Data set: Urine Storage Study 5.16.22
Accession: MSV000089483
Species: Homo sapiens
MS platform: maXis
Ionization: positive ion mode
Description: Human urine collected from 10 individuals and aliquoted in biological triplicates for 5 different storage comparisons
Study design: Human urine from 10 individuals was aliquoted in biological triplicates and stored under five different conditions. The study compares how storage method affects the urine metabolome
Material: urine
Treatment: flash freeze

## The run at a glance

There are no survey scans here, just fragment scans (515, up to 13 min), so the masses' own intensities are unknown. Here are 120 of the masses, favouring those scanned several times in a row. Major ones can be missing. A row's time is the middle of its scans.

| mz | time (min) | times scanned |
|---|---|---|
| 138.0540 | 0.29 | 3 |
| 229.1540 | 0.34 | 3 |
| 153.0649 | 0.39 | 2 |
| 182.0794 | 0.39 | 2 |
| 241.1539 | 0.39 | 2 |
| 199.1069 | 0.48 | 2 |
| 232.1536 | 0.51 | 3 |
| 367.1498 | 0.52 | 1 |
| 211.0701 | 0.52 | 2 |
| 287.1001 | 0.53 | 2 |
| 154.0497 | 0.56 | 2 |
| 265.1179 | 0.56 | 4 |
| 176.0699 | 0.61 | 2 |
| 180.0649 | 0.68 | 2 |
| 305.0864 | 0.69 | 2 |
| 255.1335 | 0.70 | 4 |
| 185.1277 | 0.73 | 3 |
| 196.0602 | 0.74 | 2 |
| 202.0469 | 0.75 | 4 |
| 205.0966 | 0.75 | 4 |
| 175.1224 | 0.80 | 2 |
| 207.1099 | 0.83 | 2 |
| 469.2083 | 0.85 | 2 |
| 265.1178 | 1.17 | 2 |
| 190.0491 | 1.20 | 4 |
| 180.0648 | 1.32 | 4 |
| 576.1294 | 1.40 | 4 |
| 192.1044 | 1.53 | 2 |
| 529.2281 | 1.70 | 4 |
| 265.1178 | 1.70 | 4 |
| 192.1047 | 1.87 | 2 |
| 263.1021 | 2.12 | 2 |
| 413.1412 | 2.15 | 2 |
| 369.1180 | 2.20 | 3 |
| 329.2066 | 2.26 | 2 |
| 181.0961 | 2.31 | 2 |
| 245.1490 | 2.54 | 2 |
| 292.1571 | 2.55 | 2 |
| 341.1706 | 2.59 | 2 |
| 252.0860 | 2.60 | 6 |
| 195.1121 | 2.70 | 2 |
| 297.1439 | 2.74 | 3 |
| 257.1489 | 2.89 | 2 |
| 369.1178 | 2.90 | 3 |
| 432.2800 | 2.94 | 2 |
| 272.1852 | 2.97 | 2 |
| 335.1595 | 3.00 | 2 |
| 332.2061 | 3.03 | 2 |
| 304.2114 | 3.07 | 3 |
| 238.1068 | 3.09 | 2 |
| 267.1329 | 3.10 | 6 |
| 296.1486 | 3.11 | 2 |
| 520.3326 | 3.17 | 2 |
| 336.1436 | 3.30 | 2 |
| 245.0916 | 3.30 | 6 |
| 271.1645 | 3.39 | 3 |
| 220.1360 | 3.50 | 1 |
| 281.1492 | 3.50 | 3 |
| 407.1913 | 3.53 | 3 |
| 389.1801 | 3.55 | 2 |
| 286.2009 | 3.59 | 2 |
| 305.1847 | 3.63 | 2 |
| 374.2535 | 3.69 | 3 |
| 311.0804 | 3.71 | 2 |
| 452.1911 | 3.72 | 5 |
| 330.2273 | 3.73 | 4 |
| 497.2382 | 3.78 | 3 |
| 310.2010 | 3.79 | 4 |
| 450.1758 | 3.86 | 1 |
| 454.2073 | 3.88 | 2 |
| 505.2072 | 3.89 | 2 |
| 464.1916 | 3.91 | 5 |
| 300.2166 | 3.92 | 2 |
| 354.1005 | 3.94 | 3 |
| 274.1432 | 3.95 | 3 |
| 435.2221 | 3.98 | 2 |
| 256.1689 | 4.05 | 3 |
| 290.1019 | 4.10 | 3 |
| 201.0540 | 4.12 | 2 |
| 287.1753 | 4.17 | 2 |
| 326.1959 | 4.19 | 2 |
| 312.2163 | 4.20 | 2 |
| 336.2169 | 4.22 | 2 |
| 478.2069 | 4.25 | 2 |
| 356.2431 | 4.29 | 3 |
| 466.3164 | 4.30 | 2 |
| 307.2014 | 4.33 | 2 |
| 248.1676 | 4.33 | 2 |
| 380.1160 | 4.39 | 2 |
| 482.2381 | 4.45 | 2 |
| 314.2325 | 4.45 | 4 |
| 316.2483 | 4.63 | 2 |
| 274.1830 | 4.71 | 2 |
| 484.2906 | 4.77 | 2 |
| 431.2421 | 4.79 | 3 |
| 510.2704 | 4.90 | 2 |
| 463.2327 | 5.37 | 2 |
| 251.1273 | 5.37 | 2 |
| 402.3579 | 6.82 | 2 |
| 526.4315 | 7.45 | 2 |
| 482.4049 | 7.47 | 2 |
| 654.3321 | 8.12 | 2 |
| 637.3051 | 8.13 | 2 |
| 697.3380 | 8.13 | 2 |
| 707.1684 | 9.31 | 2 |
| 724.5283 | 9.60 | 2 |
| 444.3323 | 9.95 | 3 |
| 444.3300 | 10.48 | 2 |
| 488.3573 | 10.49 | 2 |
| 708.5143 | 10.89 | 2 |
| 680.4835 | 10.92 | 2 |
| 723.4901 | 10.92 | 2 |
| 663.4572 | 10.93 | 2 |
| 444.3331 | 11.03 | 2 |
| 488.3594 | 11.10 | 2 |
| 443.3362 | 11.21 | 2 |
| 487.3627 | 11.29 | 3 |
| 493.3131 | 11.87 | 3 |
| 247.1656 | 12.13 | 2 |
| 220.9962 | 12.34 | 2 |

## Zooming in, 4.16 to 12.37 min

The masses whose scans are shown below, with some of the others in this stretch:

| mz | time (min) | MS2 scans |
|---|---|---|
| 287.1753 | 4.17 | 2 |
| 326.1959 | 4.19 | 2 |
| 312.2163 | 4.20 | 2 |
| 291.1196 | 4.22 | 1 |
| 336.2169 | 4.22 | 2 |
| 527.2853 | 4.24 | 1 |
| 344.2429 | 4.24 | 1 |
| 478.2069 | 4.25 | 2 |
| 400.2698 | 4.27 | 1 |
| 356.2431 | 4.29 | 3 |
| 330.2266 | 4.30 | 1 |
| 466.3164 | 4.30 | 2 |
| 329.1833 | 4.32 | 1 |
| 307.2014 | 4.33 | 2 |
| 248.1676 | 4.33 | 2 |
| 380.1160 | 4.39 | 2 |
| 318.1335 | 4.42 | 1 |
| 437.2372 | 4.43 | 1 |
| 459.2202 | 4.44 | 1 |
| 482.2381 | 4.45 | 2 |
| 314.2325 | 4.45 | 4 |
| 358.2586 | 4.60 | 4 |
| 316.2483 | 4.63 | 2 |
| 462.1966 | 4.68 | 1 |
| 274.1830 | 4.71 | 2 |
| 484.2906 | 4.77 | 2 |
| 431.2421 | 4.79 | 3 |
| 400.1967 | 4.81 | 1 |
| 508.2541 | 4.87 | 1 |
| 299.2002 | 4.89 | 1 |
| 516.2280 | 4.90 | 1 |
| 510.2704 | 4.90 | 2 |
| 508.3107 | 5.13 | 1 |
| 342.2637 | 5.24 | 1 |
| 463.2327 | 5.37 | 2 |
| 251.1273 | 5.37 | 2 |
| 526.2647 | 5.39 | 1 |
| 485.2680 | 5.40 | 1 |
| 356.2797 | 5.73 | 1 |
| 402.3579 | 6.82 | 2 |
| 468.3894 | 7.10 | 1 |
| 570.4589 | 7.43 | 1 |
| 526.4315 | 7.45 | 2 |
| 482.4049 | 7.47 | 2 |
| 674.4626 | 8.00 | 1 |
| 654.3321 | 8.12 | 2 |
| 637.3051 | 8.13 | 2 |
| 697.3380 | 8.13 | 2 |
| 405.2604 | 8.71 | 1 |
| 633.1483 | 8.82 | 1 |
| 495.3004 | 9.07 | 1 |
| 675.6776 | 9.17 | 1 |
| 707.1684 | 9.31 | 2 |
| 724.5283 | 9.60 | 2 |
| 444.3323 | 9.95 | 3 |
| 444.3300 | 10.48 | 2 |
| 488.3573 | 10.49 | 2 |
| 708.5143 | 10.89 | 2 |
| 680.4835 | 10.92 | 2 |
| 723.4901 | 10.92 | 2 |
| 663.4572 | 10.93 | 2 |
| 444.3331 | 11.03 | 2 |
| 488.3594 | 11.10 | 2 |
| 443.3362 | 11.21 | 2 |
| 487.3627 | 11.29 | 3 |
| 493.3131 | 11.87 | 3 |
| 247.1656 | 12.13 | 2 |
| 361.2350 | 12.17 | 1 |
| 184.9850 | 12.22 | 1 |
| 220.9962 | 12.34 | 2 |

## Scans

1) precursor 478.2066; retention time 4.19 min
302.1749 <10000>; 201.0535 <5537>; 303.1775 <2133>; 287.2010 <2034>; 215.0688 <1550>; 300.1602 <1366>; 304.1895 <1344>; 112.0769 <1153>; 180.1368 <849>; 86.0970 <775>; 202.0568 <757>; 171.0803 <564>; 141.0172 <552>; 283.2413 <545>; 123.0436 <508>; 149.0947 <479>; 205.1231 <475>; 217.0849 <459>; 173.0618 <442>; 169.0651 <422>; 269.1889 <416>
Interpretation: C24H32NO9+; most likely C24H31NO9 as [M+H]+. No structure assigned. A better scan would help confirm this. (p = 0.83).
Peak formulas, by exact mass:
304.1895 C18H26NO3+
302.1749 C18H24NO3+
283.2413 C21H31+
269.1889 C19H25O+
217.0849 C13H13O3+
215.0688 C13H11O3+
201.0535 C12H9O3+
180.1368 C11H18NO+
171.0803 C12H11O+
149.0947 C10H13O+
141.0172 C6H5O4+
123.0436 C7H7O2+
86.0970 C5H12N+

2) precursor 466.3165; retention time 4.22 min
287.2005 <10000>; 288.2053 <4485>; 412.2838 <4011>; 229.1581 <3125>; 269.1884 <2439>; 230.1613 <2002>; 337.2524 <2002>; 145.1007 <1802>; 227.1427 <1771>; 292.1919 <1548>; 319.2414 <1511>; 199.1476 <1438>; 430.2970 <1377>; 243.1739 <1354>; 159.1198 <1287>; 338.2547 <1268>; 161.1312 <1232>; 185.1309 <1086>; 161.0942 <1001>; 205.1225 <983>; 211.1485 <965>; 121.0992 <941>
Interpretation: Tentatively glycocholic acid, CC(CCC(=O)NCC(=O)O)C1CCC2C3C(O)CC4CC(O)CCC4(C)C3CC(O)C12C or a related isomer (C26H43NO6, [M+H]+). (p = 0.61).
Possible structures for C26H43NO6 [M+H]+ (probability):
glycocholic acid, CC(CCC(=O)NCC(=O)O)C1CCC2C3C(O)CC4CC(O)CCC4(C)C3CC(O)C12C: 0.09
CC(CCC(=O)NCC(=O)O)C1CCC2C3(O)CCC4CC(O)CCC4(C)C3CC(O)C12C: 0.04
something else: 0.87
Peak formulas, by exact mass:
412.2838 C26H38NO3+
337.2524 C24H33O+
319.2414 C24H31+
287.2005 C19H27O2+
243.1739 C17H23O+
229.1581 C16H21O+
227.1427 C16H19O+
205.1225 C13H17O2+
199.1476 C15H19+
185.1309 C14H17+
161.1312 C12H17+
161.0942 C11H13O+
145.1007 C11H13+

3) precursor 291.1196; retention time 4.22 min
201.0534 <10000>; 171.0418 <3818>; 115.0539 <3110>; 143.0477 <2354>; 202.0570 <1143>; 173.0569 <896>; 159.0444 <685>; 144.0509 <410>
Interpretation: Small ions: 115.0539 C9H7+. No formula scored well. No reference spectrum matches.

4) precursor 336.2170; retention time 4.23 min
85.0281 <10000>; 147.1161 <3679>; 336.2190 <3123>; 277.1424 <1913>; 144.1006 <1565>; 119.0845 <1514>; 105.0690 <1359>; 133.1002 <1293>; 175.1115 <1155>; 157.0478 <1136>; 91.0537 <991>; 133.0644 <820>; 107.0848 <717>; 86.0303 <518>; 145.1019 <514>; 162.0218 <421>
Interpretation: Tentatively the lipid CAR 12:4 (C19H29NO4, [M+H]+). (p = 0.63).
Peak formulas, by exact mass:
336.2190 precursor
277.1424 C16H21O4+
175.1115 C12H15O+
157.0478 C7H9O4+
147.1161 C11H15+
144.1006 C7H14NO2+
133.1002 C10H13+
133.0644 C9H9O+
119.0845 C9H11+
107.0848 C8H11+
105.0690 C8H9+
91.0537 C7H7+
85.0281 C4H5O2+

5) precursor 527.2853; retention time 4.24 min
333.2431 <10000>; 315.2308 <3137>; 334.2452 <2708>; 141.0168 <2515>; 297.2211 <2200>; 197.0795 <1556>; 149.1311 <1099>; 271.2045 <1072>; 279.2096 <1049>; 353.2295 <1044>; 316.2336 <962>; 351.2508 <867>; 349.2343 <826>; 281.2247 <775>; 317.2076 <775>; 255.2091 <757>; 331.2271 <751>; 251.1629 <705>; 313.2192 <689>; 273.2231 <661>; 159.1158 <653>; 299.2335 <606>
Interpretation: C27H43O10+; most likely C27H42O10 as [M+H]+. No structure assigned. (p = 0.87). Likely class: Steroids and steroid derivatives.
Possible structures for C27H42O10 [M+H]+ (probability):
CC12CC(=O)C3C(CCC4CC(OC5OC(C(=O)O)C(O)C(O)C5O)CCC43C)C1CCC2C(O)CO: 0.20
CC12CCC(O)CC1CCC1C2CCC2(C)C1CCC2(O)C(=O)COC1OC(C(=O)O)C(O)C(O)C1O: 0.04
something else: 0.76
Peak formulas, by exact mass:
353.2295 C20H33O5+
351.2508 C21H35O4+
349.2343 C21H33O4+
317.2076 C20H29O3+
315.2308 C21H31O2+
299.2335 C21H31O+
297.2211 C21H29O+
281.2247 C21H29+
279.2096 C21H27+
271.2045 C19H27O+
255.2091 C19H27+
251.1629 C15H23O3+
197.0795 C10H13O4+
159.1158 C12H15+
149.1311 C11H17+
141.0168 C6H5O4+

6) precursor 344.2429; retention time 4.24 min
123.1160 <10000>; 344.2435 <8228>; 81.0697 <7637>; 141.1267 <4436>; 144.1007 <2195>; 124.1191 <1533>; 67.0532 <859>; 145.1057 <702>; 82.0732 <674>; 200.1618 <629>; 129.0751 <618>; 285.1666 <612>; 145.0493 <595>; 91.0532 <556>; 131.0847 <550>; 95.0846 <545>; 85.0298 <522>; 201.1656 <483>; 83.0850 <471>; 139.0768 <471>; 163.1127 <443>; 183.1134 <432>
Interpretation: C18H34NO5+; most likely C18H33NO5 as [M+H]+. No structure assigned. (p = 0.84).
Peak formulas, by exact mass:
344.2435 precursor
285.1666 C15H25O5+
145.0493 C6H9O4+
144.1007 C7H14NO2+
141.1267 C9H17O+
131.0847 C10H11+
123.1160 C9H15+
95.0846 C7H11+
91.0532 C7H7+
83.0850 C6H11+
81.0697 C6H9+
67.0532 C5H7+

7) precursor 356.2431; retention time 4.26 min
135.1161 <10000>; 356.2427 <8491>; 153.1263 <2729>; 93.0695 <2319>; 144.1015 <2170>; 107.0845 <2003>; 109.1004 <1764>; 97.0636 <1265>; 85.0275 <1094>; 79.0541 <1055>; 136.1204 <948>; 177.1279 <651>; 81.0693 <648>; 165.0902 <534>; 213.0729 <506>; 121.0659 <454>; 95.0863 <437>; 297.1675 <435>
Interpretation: C19H34NO5+; most likely C19H33NO5 as [M+H]+. No structure assigned. (p = 0.71).
Peak formulas, by exact mass:
356.2427 precursor
297.1675 C16H25O5+
165.0902 C10H13O2+
153.1263 C10H17O+
144.1015 C7H14NO2+
135.1161 C10H15+
109.1004 C8H13+
107.0845 C8H11+
97.0636 C6H9O+
93.0695 C7H9+
85.0275 C4H5O2+
81.0693 C6H9+
79.0541 C6H7+

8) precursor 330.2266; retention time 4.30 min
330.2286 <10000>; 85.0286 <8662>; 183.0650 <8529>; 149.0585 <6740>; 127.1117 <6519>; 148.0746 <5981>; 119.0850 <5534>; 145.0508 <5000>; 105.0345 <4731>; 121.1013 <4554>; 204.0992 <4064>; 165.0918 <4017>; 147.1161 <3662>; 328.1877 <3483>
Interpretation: Composition C17H32NO5+; not identified further. A better scan would help confirm this. (p = 0.97).
Peak formulas, by exact mass:
330.2286 precursor
149.0585 C9H9O2+
148.0746 C9H10NO+
147.1161 C11H15+
145.0508 C9H7NO+•
127.1117 C8H15O+
121.1013 C9H13+
119.0850 C9H11+
85.0286 C4H5O2+

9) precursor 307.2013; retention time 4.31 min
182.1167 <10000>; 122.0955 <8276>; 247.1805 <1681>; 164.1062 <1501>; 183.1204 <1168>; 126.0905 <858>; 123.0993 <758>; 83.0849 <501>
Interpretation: Tentative composition C17H27N2O3+. (p = 0.51).
Peak formulas, by exact mass:
247.1805 C15H23N2O+
182.1167 C10H16NO2+
164.1062 C10H14NO+
126.0905 C7H12NO+
122.0955 C8H12N+
83.0849 C6H11+

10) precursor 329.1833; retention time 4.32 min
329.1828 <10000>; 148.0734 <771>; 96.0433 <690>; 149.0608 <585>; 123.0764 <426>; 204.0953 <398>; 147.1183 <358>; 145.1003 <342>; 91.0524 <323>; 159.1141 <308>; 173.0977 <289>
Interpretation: Tentative composition C17H26N2NaO3+. (p = 0.72).
Possible structures for C17H26N2O3 [M+Na]+ (probability):
8-[[4-(dimethylamino)benzoyl]amino]octanoic acid, CN(C)c1ccc(C(=O)NCCCCCCCC(=O)O)cc1: 0.11
methyl 7-[[4-(dimethylamino)benzoyl]amino]heptanoate, COC(=O)CCCCCCNC(=O)c1ccc(N(C)C)cc1: 0.03
something else: 0.86
Peak formulas, by exact mass:
329.1828 precursor
148.0734 C7H11NNaO+
145.1003 C11H13+
96.0433 C5H6NO+

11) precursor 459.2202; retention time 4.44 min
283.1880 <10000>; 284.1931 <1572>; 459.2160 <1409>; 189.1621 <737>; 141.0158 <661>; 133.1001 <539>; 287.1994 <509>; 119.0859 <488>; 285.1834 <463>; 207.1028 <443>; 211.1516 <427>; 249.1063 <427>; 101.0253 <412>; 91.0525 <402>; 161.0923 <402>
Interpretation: C20H36NaO10+; most likely C20H36O10 as [M+Na]+. No structure assigned. (p = 0.79).
Peak formulas, by exact mass:
459.2160 precursor
287.1994 C19H27O2+
285.1834 C19H25O2+
189.1621 C14H21+
161.0923 C9H14NaO+
141.0158 C4H6NaO4+
133.1001 C10H13+

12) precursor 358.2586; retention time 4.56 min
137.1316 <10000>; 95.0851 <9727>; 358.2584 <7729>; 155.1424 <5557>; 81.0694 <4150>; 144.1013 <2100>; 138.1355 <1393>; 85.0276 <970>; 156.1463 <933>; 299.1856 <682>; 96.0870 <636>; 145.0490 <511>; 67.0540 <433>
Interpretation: Tentatively the lipid CAR 12:1;O (C19H35NO5, [M+H]+). (p = 0.60).
Peak formulas, by exact mass:
358.2584 precursor
155.1424 C10H19O+
145.0490 C6H9O4+
144.1013 C7H14NO2+
137.1316 C10H17+
95.0851 C7H11+
85.0276 C4H5O2+
81.0694 C6H9+
67.0540 C5H7+

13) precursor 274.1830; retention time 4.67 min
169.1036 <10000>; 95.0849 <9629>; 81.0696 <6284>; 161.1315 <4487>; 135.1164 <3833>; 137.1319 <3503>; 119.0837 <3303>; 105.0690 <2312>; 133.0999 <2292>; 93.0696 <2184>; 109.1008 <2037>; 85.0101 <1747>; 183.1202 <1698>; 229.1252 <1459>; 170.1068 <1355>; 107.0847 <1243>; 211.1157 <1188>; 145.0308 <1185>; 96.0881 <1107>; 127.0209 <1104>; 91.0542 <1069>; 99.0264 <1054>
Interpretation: Tentative composition C14H28NO2S+. (p = 0.76).
Peak formulas, by exact mass:
229.1252 C12H21O2S+
183.1202 C11H19S+
169.1036 C10H17S+
161.1315 C12H17+
145.0308 C6H9O2S+
137.1319 C10H17+
135.1164 C10H15+
133.0999 C10H13+
127.0209 C6H7OS+
109.1008 C8H13+
107.0847 C8H11+
105.0690 C8H9+
99.0264 C5H7S+
95.0849 C7H11+
93.0696 C7H9+
91.0542 C7H7+
85.0101 C4H5S+
81.0696 C6H9+

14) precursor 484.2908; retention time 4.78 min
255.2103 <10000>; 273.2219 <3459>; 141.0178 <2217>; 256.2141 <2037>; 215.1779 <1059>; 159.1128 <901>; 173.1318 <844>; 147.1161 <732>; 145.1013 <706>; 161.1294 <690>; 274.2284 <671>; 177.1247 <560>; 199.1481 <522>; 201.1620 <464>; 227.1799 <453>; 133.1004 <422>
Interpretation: Likely Androsterone glucuronide, CC12CCC3C(CCC4CC(OC5OC(C(=O)O)C(O)C(O)C5O)CCC43C)C1CCC2=O or a close isomer (C25H38O8, [M+NH4]+). (p = 0.73). Likely class: Steroids and steroid derivatives.
Peak formulas, by exact mass:
255.2103 C19H27+
215.1779 C16H23+
201.1620 C15H21+
199.1481 C15H19+
173.1318 C13H17+
147.1161 C11H15+
145.1013 C11H13+
141.0178 C6H5O4+
133.1004 C10H13+

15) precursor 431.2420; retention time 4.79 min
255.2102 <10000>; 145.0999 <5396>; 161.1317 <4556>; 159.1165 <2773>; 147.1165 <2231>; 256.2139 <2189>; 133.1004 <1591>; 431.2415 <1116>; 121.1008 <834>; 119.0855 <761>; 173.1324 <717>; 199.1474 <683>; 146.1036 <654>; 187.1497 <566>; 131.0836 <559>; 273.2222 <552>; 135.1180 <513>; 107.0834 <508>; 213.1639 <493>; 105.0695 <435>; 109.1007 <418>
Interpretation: Elutes with scan 14, and the two masses fit one molecule, C25H38O8, as [M+NH4]+ there and [M+H-2H2O]+ here. Likely Androsterone glucuronide, CC12CCC3C(CCC4CC(OC5OC(C(=O)O)C(O)C(O)C5O)CCC43C)C1CCC2=O or a close isomer (C25H38O8, [M+H-2H2O]+). (p = 0.81). Likely class: Steroids and steroid derivatives.
Peak formulas, by exact mass:
431.2415 precursor
255.2102 C19H27+
213.1639 C16H21+
199.1474 C15H19+
173.1324 C13H17+
161.1317 C12H17+
159.1165 C12H15+
147.1165 C11H15+
145.0999 C11H13+
133.1004 C10H13+
121.1008 C9H13+
119.0855 C9H11+
109.1007 C8H13+
105.0695 C8H9+

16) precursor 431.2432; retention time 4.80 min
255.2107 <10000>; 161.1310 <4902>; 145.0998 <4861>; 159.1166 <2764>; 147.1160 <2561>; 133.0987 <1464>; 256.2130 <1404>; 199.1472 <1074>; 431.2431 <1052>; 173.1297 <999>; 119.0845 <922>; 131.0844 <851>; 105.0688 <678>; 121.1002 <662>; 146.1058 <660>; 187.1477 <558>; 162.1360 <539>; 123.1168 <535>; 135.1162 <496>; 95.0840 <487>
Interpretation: Comes out with scan 14, and the two masses fit one molecule, C25H38O8, as [M+NH4]+ there and [M+H-2H2O]+ here. Likely Androsterone glucuronide, CC12CCC3C(CCC4CC(OC5OC(C(=O)O)C(O)C(O)C5O)CCC43C)C1CCC2=O or a close isomer (C25H38O8, [M+H-2H2O]+). (p = 0.82). Likely class: Steroids and steroid derivatives.
Peak formulas, by exact mass:
431.2431 precursor
255.2107 C19H27+
199.1472 C15H19+
187.1477 C14H19+
161.1310 C12H17+
159.1166 C12H15+
147.1160 C11H15+
145.0998 C11H13+
135.1162 C10H15+
131.0844 C10H11+
123.1168 C9H15+
121.1002 C9H13+
119.0845 C9H11+
105.0688 C8H9+
95.0840 C7H11+

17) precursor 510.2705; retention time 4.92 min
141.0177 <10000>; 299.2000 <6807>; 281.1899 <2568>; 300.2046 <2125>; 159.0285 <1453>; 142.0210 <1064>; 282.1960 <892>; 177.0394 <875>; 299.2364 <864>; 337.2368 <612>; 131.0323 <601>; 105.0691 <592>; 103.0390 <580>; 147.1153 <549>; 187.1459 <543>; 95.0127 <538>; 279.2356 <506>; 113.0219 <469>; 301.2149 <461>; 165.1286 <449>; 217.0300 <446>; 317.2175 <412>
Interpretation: C26H40NO9+; most likely C26H36O9 as [M+NH4]+. No structure assigned. (p = 0.72).
Peak formulas, by exact mass:
337.2368 C20H33O4+
301.2149 C20H29O2+
299.2364 C21H31O+
299.2000 C20H27O2+
281.1899 C20H25O+
187.1459 C14H19+
177.0394 C6H9O6+
159.0285 C6H7O5+
147.1153 C11H15+
141.0177 C6H5O4+
131.0323 C5H7O4+
113.0219 C5H5O3+
105.0691 C8H9+
103.0390 C4H7O3+
95.0127 C5H3O2+

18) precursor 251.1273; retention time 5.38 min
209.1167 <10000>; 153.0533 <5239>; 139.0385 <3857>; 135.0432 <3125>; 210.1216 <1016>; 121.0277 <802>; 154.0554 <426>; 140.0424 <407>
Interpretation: C14H19O4+; most likely C14H18O4 as [M+H]+. No structure assigned. (p = 0.79).
Peak formulas, by exact mass:
209.1167 C12H17O3+
153.0533 C8H9O3+
139.0385 C7H7O3+
135.0432 C8H7O2+
121.0277 C7H5O2+

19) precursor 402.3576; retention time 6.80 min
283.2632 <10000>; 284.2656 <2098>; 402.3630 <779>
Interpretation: Likely 2-hexadecanoyloxyethyl-bis(2-hydroxyethyl)-methylazanium, CCCCCCCCCCCCCCCC(=O)OCC[N+](C)(CCO)CCO or a close isomer (C23H48NO4, [M]+). (p = 0.70).
Peak formulas, by exact mass:
283.2632 C18H35O2+

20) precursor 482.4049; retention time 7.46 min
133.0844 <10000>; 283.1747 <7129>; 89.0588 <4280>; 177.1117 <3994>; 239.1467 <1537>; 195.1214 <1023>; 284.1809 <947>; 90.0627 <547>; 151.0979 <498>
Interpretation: C25H56NO7+; most likely C25H52O7 as [M+NH4]+. No structure assigned. (p = 0.88). Likely class: Organooxygen compounds.
Possible structures for C25H52O7 [M+NH4]+ (probability):
CCCCCCCCCCCCCOCCOCCOCCOCCOCCOCCO: 0.24
CCCCCCCCCCCC(C)OCCOCCOCCOCCOCCOCCO (in silico): 0.08
something else: 0.68
Peak formulas, by exact mass:
283.1747 C12H27O7+
239.1467 C10H23O6+
195.1214 C8H19O5+

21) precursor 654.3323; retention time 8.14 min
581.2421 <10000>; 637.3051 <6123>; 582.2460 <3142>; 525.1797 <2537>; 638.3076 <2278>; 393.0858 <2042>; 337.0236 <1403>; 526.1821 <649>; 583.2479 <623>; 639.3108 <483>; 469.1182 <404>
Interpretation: Neutral losses: NH3 to 637.3051. Tentative formulas, best first: C42H44N3O4+ 0.41; C30H56NO10S2+ 0.34. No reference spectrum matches.

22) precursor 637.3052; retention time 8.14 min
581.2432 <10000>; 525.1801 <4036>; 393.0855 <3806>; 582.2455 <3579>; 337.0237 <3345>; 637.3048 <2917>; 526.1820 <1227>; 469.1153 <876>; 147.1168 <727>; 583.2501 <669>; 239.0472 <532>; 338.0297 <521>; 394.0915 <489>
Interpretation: Tentative composition C33H51O8P2+. (p = 0.58).
Possible structures for C33H50O8P2 [M+H]+ (probability):
CC(C)(C)c1ccc(OP2(=O)OCC3(CO2)COP(=O)(Oc2ccc(C(C)(C)C)cc2C(C)(C)C)OC3)c(C(C)(C)C)c1: 0.47
something else: 0.53
Peak formulas, by exact mass:
637.3048 precursor
581.2432 C29H43O8P2+
525.1801 C25H35O8P2+
469.1153 C21H27O8P2+
393.0855 C15H23O8P2+
147.1168 C11H15+

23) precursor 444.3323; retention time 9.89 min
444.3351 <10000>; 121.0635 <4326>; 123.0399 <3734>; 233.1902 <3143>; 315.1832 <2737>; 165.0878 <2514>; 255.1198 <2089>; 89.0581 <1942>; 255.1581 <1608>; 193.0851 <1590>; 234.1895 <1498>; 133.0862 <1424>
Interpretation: Composition C24H46NO6+; not identified further. A better scan would help confirm this.

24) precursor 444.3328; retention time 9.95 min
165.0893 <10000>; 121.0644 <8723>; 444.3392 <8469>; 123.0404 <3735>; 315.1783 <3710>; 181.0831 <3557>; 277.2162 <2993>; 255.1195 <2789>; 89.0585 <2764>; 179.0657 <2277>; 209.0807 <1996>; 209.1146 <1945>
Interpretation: Tentatively CC(C)(C)CC(C)(C)c1ccc(OCCOCCOCCOCCOCCO)cc1 (C24H42O6, [M+NH4]+). (p = 0.58).
Possible structures for C24H42O6 [M+NH4]+ (probability):
CC(C)(C)CC(C)(C)c1ccc(OCCOCCOCCOCCOCCO)cc1: 0.58
something else: 0.42
Peak formulas, by exact mass:
315.1783 C16H27O6+
209.0807 C11H13O4+
165.0893 C10H13O2+
121.0644 C8H9O+

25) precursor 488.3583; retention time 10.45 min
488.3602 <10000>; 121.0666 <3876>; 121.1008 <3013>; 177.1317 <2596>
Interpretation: Tentative composition C26H50NO7+. A better scan would help confirm this.

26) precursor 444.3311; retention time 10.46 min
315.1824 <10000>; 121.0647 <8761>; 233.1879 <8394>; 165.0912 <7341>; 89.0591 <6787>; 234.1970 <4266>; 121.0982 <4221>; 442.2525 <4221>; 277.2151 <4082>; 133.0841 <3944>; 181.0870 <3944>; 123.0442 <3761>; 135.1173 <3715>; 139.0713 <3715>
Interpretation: Composition C24H46NO6+; not identified further. (p = 0.99).
Peak formulas, by exact mass:
234.1970 C16H26O+•
233.1879 C16H25O+
181.0870 C13H11N+•
123.0442 C7H7O2+
121.0647 C8H9O+

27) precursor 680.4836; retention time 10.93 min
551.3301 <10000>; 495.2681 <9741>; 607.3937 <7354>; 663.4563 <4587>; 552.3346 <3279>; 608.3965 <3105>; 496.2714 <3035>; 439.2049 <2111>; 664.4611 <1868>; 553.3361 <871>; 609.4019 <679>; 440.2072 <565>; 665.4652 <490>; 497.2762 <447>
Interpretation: Tentative composition C42H67NO4P+.

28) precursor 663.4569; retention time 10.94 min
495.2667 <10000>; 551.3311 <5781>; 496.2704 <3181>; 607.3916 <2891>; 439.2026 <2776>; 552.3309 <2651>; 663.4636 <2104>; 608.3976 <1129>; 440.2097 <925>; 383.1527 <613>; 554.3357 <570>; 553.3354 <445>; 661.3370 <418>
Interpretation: Composition C42H64O4P+; not identified further.

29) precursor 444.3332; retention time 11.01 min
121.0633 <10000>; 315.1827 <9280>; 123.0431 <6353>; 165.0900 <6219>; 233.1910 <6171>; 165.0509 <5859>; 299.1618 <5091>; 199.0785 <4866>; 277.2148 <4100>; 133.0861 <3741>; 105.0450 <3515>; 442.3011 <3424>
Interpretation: Composition C24H46NO6+; not identified further. A better scan would help confirm this.

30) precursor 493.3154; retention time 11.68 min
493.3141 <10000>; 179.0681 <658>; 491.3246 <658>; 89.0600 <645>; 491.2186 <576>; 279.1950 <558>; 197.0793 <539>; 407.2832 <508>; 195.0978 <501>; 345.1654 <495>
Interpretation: Tentative composition C26H46NaO7+. A better scan would help confirm this. (p = 0.51).
Peak formulas, by exact mass:
493.3141 precursor
279.1950 C17H27O3+
197.0793 C10H13O4+
195.0978 C9H16NaO3+
179.0681 C10H11O3+

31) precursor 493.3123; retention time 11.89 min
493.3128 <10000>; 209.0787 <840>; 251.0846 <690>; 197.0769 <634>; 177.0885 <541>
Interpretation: Tentative composition C26H46NaO7+. A better scan would help confirm this. (p = 0.63).
Peak formulas, by exact mass:
493.3128 precursor
209.0787 C11H13O4+
197.0769 C8H14NaO4+
177.0885 C9H14NaO2+

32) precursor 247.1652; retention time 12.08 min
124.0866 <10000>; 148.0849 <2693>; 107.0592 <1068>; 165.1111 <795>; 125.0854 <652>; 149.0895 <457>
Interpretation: Tentative composition C12H19N6+. (p = 0.74).
Peak formulas, by exact mass:
124.0866 C6H10N3+
107.0592 C6H7N2+

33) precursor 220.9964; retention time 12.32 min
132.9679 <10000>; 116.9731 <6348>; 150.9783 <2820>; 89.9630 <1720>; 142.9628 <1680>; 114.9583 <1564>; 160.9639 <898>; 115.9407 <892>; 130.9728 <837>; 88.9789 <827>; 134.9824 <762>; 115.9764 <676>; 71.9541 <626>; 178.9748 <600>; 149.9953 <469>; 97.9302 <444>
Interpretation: Reads as inorganic or metal-containing ion. (p = 0.80)

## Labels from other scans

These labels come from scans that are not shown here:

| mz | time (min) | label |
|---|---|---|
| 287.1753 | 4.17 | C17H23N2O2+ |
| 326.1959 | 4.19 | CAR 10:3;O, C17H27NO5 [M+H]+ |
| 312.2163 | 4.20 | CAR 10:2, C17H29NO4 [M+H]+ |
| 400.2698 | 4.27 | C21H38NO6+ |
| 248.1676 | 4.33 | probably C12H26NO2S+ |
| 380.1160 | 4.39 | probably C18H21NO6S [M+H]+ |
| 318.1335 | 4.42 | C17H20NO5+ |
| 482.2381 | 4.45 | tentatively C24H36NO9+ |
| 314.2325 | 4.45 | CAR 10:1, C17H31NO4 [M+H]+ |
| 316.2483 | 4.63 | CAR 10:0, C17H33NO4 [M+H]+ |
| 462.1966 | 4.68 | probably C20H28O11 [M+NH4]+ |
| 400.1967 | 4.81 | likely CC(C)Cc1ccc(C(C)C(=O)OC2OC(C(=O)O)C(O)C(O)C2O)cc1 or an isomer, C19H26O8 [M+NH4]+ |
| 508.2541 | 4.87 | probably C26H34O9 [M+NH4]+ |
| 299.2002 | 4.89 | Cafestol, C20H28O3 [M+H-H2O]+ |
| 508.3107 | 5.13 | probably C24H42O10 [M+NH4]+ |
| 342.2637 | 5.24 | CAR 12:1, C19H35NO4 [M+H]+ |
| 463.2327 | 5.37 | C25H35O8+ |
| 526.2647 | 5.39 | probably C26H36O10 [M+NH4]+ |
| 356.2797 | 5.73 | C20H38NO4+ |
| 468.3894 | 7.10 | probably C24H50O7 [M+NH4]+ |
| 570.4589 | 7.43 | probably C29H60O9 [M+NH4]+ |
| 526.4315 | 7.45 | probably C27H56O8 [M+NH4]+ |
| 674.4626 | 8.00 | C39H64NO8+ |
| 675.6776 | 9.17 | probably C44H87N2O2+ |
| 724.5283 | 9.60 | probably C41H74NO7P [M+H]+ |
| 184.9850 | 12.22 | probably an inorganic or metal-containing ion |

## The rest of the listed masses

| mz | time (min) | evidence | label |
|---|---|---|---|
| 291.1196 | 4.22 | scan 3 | unknown |
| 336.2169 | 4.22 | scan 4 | tentatively CAR 12:4, C19H29NO4 [M+H]+ |
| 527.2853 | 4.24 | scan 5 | probably C27H42O10 [M+H]+ |
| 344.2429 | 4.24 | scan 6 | probably C18H33NO5 [M+H]+ |
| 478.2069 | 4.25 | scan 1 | probably C24H31NO9 [M+H]+ |
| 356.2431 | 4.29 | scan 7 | probably C19H33NO5 [M+H]+ |
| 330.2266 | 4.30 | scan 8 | probably C17H32NO5+ |
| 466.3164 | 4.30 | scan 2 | tentatively glycocholic acid or an isomer, C26H43NO6 [M+H]+ |
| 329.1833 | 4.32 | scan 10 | tentatively C17H26N2NaO3+ |
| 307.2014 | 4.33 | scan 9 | tentatively C17H27N2O3+ |
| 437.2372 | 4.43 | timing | probably [M+H]+ of the molecule that gives 459.2202 (C20H36O10) |
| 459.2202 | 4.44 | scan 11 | probably C20H36O10 [M+Na]+ |
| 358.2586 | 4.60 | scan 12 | tentatively CAR 12:1;O, C19H35NO5 [M+H]+ |
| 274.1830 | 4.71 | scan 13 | tentatively C14H28NO2S+ |
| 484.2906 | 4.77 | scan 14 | likely Androsterone glucuronide or an isomer, C25H38O8 [M+NH4]+ |
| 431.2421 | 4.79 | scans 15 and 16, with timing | probably [M+H-2H2O]+ of the molecule that gives 484.2906 (likely Androsterone glucuronide or an isomer) |
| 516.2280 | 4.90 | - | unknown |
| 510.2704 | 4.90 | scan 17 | probably C26H36O9 [M+NH4]+ |
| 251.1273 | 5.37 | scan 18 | probably C14H18O4 [M+H]+ |
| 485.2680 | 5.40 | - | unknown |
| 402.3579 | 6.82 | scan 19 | likely 2-hexadecanoyloxyethyl-bis(2-hydroxyethyl)-methylazanium or an isomer, C23H48NO4 [M]+, usually a lab contaminant |
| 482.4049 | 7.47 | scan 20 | probably C25H52O7 [M+NH4]+ |
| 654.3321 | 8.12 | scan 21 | unknown |
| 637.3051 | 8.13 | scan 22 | tentatively C33H51O8P2+ |
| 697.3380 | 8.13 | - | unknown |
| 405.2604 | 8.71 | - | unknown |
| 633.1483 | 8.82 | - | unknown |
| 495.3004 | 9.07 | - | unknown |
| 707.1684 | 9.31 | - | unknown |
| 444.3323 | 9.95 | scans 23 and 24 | tentatively CC(C)(C)CC(C)(C)c1ccc(OCCOCCOCCOCCOCCO)cc1, C24H42O6 [M+NH4]+, usually a lab contaminant |
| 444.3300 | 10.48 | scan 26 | C24H46NO6+ |
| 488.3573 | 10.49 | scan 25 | tentatively C26H50NO7+ |
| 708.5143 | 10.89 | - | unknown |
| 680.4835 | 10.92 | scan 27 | tentatively C42H67NO4P+ |
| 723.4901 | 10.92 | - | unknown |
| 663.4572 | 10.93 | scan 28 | probably C42H64O4P+ |
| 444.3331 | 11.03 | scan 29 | probably C24H46NO6+ |
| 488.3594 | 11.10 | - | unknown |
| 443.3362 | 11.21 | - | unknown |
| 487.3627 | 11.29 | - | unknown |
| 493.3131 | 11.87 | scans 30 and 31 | tentatively C26H46NaO7+ |
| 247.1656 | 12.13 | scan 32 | tentatively C12H19N6+ |
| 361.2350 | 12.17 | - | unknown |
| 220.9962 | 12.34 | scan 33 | probably an inorganic or metal-containing ion |

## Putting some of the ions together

- At 4.44 min, 2 masses probably come from one molecule, C20H36O10: 459.2202 [M+Na]+ and 437.2372 [M+H]+.
- At 4.77 min, 2 masses probably come from one molecule, likely Androsterone glucuronide or an isomer (C25H38O8): 484.2906 [M+NH4]+ and 431.2421 [M+H-2H2O]+.